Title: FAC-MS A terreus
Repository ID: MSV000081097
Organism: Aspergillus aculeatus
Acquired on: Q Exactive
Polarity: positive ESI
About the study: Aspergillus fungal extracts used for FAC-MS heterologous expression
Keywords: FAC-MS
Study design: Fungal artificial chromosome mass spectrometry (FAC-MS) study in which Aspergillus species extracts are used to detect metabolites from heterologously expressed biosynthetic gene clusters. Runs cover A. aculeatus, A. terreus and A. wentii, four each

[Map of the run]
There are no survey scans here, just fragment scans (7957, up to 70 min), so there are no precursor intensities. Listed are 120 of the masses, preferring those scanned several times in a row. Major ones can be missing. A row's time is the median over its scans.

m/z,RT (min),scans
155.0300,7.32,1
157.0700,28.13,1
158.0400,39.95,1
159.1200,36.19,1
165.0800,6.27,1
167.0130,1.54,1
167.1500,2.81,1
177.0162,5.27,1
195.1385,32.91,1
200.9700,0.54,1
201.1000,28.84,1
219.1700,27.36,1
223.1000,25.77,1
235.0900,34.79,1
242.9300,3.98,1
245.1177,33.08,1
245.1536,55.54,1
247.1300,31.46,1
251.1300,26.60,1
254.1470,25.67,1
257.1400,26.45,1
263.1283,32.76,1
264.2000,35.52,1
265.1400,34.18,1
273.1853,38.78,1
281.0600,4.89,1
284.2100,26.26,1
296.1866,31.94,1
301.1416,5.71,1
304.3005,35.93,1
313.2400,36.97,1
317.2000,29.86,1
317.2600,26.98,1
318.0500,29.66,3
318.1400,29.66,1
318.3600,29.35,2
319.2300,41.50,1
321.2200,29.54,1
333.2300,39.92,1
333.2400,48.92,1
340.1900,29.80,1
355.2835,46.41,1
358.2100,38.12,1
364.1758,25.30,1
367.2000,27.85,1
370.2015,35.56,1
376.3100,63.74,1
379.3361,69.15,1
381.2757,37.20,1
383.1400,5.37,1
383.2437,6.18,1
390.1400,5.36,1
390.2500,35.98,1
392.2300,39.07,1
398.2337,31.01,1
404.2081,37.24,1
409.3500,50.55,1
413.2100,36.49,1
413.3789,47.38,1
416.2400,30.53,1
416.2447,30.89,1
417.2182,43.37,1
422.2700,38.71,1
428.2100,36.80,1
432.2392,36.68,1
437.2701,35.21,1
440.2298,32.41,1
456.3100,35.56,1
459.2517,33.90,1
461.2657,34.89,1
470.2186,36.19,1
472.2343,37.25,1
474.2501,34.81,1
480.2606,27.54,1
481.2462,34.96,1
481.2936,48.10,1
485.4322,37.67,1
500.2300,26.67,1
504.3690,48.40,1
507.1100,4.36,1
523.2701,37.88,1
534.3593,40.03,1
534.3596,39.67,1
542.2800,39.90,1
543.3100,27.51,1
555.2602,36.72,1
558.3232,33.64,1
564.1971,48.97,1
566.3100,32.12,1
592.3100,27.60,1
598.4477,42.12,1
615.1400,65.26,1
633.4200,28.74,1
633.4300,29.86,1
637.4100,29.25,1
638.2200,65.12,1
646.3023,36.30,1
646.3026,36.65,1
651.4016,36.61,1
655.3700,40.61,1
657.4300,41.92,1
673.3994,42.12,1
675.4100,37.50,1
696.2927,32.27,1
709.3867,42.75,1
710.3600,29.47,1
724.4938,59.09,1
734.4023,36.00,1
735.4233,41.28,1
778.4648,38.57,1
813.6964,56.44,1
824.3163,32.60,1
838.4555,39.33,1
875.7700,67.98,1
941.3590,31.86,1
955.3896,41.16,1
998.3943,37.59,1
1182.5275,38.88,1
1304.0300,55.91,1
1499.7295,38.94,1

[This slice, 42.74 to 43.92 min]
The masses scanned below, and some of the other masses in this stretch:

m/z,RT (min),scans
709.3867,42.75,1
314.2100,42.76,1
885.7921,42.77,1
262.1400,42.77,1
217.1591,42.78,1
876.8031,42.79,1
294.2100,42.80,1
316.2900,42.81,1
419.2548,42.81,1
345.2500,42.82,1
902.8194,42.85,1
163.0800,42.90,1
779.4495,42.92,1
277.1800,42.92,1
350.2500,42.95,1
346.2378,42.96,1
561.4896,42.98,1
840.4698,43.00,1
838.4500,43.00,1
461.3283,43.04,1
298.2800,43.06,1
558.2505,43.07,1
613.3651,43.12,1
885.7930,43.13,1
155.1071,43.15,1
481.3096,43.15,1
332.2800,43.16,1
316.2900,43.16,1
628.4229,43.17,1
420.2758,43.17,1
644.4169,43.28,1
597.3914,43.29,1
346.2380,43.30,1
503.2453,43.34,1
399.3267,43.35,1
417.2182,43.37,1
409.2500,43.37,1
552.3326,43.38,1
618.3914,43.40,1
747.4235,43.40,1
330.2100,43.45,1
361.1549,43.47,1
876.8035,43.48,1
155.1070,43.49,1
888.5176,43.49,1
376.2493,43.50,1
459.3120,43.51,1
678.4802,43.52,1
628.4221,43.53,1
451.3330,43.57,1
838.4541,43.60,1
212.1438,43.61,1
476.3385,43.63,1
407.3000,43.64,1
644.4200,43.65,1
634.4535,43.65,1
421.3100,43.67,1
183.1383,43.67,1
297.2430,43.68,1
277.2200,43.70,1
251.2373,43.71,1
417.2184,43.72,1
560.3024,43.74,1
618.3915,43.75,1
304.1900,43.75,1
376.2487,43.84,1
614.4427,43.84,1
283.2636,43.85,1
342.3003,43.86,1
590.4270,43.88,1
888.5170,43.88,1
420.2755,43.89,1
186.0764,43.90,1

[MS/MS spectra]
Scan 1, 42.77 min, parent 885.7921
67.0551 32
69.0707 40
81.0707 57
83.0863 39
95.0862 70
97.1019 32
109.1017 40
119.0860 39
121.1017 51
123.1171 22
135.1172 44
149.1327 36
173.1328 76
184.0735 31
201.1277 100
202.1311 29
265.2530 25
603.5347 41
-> Assigned product ions: 201.1277 C14H17O+, 121.1017 C9H13+, 95.0862 C7H11+, 81.0707 C6H9+. Best formula C57H104O6 as [M+H]+; not identified further.

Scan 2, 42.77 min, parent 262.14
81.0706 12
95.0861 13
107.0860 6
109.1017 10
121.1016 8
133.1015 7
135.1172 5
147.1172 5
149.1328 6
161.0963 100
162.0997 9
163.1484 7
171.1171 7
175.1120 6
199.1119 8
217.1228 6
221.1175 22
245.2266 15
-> Fragments with one fitting formula: 163.1484 C12H19+, 133.1015 C10H13+, 121.1016 C9H13+, 109.1017 C8H13+, 95.0861 C7H11+. No confident formula. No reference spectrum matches.

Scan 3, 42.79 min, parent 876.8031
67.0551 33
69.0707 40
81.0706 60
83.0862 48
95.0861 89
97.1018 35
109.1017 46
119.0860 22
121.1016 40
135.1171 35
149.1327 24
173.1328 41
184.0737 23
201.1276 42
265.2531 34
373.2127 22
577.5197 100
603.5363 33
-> Fragment formulas: 577.5197 C37H69O4+, 95.0861 C7H11+, 81.0706 C6H9+. Lipid: TG 52:2 (C55H102O6, [M+NH4]+).

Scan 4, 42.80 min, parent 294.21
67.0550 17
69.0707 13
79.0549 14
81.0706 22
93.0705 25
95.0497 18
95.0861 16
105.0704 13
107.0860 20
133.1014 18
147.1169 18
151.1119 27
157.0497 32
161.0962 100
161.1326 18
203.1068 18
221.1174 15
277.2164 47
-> Fragments with one fitting formula: 93.0705 C7H9+, 81.0706 C6H9+, 79.0549 C6H7+, 69.0707 C5H9+, 67.0550 C5H7+. No confident formula. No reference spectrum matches.

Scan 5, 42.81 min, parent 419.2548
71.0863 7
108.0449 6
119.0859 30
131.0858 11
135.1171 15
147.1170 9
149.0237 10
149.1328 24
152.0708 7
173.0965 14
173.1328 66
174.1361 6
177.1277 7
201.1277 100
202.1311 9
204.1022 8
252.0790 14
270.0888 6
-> Fragments with one fitting formula: 149.1328 C11H17+, 147.1170 C11H15+, 131.0858 C10H11+, 119.0859 C9H11+, 71.0863 C5H11+. No confident formula. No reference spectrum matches.

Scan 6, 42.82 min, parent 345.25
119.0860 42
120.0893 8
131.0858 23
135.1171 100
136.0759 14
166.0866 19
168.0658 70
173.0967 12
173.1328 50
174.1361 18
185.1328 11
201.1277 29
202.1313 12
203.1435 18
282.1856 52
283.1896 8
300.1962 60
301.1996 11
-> Fragments with one fitting formula: 131.0858 C10H11+, 119.0860 C9H11+. No confident formula. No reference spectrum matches.

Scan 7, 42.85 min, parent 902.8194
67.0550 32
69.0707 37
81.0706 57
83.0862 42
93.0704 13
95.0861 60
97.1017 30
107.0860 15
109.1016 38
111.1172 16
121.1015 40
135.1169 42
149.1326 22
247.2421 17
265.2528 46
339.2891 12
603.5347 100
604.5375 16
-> Assigned ions: 603.5347 C39H71O4+, 95.0861 C7H11+, 81.0706 C6H9+. Lipid: TG 54:3 (C57H104O6, [M+NH4]+).

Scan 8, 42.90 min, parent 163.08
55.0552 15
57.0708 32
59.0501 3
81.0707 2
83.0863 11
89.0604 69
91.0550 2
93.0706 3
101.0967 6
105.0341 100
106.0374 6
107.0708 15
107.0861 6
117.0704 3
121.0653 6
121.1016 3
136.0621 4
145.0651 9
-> Fragments with one fitting formula: 101.0967 C6H13O+, 89.0604 C4H9O2+, 83.0863 C6H11+, 57.0708 C4H9+, 55.0552 C4H7+. Often a marker: 89.0604 (polyethylene glycol unit); isomers are possible. No confident formula. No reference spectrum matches.

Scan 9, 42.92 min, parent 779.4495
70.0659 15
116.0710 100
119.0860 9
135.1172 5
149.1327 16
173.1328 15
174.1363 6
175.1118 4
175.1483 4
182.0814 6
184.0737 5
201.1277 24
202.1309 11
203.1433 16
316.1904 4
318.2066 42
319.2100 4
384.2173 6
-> Fragments with one fitting formula: 149.1327 C11H17+, 119.0860 C9H11+, 116.0710 C5H10NO2+, 70.0659 C4H8N+. No confident formula. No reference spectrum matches.

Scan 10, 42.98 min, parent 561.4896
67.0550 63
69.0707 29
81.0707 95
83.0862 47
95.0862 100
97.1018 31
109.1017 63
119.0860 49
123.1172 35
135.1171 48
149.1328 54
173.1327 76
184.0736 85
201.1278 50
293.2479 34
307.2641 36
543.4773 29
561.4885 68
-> Fragments with one fitting formula: 149.1328 C11H17+, 109.1017 C8H13+, 95.0862 C7H11+, 81.0707 C6H9+, 67.0550 C5H7+. No confident formula. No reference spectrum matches.

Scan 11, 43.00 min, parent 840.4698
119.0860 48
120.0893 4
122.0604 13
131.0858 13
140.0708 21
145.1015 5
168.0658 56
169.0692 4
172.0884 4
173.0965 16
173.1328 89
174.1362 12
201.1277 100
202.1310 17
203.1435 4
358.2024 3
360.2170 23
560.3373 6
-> Fragments with one fitting formula: 131.0858 C10H11+, 122.0604 C7H8NO+, 119.0860 C9H11+. No confident formula. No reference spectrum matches.

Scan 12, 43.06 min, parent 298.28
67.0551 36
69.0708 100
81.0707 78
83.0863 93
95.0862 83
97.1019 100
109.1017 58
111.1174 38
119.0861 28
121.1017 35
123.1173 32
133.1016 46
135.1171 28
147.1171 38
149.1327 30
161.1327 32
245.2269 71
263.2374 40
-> Fragments with one fitting formula: 97.1019 C7H13+, 95.0862 C7H11+, 83.0863 C6H11+, 81.0707 C6H9+, 69.0708 C5H9+. No confident formula. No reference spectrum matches.

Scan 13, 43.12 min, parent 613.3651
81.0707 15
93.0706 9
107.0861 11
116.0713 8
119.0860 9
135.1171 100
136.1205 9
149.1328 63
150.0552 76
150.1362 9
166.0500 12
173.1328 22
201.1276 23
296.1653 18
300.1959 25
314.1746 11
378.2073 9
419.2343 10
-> Fragments with one fitting formula: 149.1328 C11H17+, 119.0860 C9H11+, 107.0861 C8H11+, 93.0706 C7H9+, 81.0707 C6H9+. No confident formula. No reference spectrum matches.

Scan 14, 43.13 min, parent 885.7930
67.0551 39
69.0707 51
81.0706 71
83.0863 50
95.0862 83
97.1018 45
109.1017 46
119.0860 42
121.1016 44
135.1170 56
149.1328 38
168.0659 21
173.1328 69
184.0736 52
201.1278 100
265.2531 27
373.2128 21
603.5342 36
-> Peaks explained: 201.1278 C14H17O+, 95.0862 C7H11+, 81.0706 C6H9+. Level 4: C57H104O6 | [M+H]+.

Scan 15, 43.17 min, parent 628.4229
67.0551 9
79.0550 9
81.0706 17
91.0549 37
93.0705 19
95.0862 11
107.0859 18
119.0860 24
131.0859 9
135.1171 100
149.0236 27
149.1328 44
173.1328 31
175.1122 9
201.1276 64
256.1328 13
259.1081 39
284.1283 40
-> Fragments with one fitting formula: 149.1328 C11H17+, 119.0860 C9H11+, 107.0859 C8H11+, 93.0705 C7H9+, 91.0549 C7H7+. Often a marker: 91.0549 (benzyl or tropylium); isomers are possible. No confident formula. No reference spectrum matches.

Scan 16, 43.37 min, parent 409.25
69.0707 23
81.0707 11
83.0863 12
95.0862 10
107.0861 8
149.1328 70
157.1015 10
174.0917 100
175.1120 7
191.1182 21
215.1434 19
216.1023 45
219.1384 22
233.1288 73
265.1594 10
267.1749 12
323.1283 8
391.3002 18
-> Fragments with one fitting formula: 149.1328 C11H17+, 95.0862 C7H11+, 83.0863 C6H11+, 81.0707 C6H9+, 69.0707 C5H9+. No confident formula. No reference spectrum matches.

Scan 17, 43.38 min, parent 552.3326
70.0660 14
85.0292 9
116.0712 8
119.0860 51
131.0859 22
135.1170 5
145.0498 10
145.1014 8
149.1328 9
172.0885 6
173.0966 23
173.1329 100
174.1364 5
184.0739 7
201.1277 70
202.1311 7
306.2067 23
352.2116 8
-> Fragments with one fitting formula: 149.1328 C11H17+, 131.0859 C10H11+, 119.0860 C9H11+, 85.0292 C4H5O2+, 70.0660 C4H8N+. No confident formula. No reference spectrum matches.

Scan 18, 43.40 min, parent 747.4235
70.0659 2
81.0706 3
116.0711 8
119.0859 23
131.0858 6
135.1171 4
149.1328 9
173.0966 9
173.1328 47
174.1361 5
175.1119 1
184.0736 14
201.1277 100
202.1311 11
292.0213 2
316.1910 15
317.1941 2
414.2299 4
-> Fragments with one fitting formula: 149.1328 C11H17+, 131.0858 C10H11+, 119.0859 C9H11+, 116.0711 C5H10NO2+. No confident formula. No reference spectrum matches.

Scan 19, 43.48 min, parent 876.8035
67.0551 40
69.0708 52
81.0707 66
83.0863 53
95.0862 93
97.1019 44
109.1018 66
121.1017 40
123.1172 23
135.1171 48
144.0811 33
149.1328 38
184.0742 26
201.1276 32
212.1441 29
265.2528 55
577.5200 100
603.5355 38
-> Assigned ions: 577.5200 C37H69O4+, 109.1018 C8H13+, 95.0862 C7H11+, 81.0707 C6H9+. The ion is best explained as C55H106NO6+.

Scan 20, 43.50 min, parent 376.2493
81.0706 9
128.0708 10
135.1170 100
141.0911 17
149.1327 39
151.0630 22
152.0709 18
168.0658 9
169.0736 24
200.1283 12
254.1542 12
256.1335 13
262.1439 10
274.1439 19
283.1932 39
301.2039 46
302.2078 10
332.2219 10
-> Fragments with one fitting formula: 149.1327 C11H17+, 81.0706 C6H9+. No confident formula. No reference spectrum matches.

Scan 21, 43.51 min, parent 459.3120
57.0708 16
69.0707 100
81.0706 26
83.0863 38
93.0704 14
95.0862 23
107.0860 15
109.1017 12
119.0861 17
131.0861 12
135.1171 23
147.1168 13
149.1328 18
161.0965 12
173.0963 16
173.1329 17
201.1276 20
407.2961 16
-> Fragments with one fitting formula: 149.1328 C11H17+, 95.0862 C7H11+, 83.0863 C6H11+, 81.0706 C6H9+, 69.0707 C5H9+. No confident formula. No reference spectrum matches.

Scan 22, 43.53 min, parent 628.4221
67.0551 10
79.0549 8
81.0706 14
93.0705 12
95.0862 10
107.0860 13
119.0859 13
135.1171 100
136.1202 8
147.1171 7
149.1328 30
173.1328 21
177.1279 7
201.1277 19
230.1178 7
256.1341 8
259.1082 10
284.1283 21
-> Fragments with one fitting formula: 149.1328 C11H17+, 119.0859 C9H11+, 107.0860 C8H11+, 93.0705 C7H9+, 81.0706 C6H9+. No confident formula. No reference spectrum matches.

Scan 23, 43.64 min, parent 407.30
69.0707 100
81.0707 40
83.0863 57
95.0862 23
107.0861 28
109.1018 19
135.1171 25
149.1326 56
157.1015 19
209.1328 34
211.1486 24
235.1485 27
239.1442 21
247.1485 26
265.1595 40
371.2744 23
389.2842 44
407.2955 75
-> Fragments with one fitting formula: 149.1326 C11H17+, 107.0861 C8H11+, 83.0863 C6H11+, 81.0707 C6H9+, 69.0707 C5H9+. No confident formula. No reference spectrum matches.

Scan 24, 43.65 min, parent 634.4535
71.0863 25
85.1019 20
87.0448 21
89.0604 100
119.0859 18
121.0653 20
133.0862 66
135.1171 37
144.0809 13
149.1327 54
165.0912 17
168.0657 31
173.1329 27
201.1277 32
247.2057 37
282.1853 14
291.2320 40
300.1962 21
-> Fragments with one fitting formula: 149.1327 C11H17+, 89.0604 C4H9O2+, 87.0448 C4H7O2+, 85.1019 C6H13+, 71.0863 C5H11+. Often a marker: 89.0604 (polyethylene glycol unit); isomers are possible. No confident formula. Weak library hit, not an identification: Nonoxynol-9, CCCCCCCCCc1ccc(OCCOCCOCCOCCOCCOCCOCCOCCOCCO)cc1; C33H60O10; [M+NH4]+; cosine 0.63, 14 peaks.

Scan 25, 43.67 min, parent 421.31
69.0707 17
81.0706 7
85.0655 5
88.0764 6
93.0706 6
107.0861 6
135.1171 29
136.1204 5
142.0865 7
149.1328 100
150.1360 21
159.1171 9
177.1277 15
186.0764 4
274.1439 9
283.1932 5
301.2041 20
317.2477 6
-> Fragments with one fitting formula: 159.1171 C12H15+, 149.1328 C11H17+, 107.0861 C8H11+, 81.0706 C6H9+, 69.0707 C5H9+. No confident formula. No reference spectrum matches.

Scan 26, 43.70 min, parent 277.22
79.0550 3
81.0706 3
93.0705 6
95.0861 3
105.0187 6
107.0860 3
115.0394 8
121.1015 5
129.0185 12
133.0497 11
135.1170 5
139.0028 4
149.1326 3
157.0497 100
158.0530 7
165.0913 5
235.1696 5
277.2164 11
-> No confident formula. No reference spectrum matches.

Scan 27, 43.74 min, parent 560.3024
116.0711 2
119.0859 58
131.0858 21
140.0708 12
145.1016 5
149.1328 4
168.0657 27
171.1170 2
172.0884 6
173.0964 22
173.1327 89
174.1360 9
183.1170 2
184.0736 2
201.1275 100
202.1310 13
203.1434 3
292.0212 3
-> Fragments with one fitting formula: 131.0858 C10H11+, 119.0859 C9H11+. No confident formula. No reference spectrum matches.

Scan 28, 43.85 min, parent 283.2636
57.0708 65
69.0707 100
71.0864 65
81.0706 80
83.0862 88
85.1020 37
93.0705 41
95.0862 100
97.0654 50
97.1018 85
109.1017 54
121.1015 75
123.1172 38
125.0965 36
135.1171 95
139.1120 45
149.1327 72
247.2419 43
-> Assigned product ions: 97.1018 C7H13+, 95.0862 C7H11+, 83.0862 C6H11+, 69.0707 C5H9+. Lipid FA 18:1 (C18H34O2, [M+H]+), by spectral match.

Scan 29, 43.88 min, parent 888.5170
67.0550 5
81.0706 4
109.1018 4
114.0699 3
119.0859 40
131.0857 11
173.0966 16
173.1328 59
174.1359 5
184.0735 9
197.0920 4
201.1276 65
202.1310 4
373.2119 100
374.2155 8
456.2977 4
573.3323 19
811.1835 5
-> Fragments with one fitting formula: 131.0857 C10H11+, 119.0859 C9H11+, 67.0550 C5H7+. No confident formula. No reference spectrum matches.

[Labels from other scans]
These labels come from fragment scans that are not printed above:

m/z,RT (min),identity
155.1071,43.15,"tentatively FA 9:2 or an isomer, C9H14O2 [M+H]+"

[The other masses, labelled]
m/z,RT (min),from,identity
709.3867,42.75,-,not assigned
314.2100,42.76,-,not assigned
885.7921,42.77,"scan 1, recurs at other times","probably C57H104O6 [M+H]+ (perhaps background, or a peak's tail)"
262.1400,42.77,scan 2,not assigned
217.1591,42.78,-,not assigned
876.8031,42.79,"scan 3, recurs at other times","TG 52:2, C55H102O6 [M+NH4]+ (perhaps background, or a peak's tail)"
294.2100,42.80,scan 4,not assigned
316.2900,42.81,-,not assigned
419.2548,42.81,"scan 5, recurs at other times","not assigned (perhaps background, or a peak's tail)"
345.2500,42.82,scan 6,not assigned
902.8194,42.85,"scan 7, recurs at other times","TG 54:3, C57H104O6 [M+NH4]+ (perhaps background, or a peak's tail)"
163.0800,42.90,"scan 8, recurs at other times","not assigned (perhaps background, or a peak's tail)"
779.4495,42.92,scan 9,not assigned
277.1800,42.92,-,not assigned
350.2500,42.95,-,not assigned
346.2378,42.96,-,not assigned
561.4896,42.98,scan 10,not assigned
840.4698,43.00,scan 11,not assigned
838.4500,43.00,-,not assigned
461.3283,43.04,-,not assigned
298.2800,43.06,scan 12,not assigned
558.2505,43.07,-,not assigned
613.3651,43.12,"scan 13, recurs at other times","not assigned (perhaps background, or a peak's tail)"
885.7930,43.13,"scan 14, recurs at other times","probably C57H104O6 [M+H]+ (perhaps background, or a peak's tail)"
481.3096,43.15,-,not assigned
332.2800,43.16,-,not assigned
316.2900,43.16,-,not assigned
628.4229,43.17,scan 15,not assigned
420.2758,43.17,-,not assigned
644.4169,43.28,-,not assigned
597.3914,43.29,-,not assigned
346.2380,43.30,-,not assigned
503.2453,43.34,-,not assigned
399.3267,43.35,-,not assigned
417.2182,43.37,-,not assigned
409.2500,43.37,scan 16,not assigned
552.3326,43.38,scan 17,not assigned
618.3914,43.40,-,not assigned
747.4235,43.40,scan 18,not assigned
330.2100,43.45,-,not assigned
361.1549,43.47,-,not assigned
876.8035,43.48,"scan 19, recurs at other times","C55H106NO6+ (perhaps background, or a peak's tail)"
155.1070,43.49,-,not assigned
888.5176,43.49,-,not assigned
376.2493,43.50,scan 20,not assigned
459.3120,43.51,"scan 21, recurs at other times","not assigned (perhaps background, or a peak's tail)"
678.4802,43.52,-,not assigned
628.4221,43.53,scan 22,not assigned
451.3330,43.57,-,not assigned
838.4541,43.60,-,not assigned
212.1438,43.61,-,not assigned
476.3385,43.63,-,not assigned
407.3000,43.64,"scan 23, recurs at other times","not assigned (perhaps background, or a peak's tail)"
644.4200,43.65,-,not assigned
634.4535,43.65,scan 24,not assigned
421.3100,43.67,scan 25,not assigned
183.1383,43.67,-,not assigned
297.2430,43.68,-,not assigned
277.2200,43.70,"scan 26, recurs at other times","not assigned (perhaps background, or a peak's tail)"
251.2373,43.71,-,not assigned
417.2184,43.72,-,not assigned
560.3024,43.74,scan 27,not assigned
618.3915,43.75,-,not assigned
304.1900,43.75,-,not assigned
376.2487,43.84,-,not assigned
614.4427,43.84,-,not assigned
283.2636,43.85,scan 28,"putatively FA 18:1, C18H34O2 [M+H]+"
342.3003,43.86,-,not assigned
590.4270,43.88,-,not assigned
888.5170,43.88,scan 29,not assigned
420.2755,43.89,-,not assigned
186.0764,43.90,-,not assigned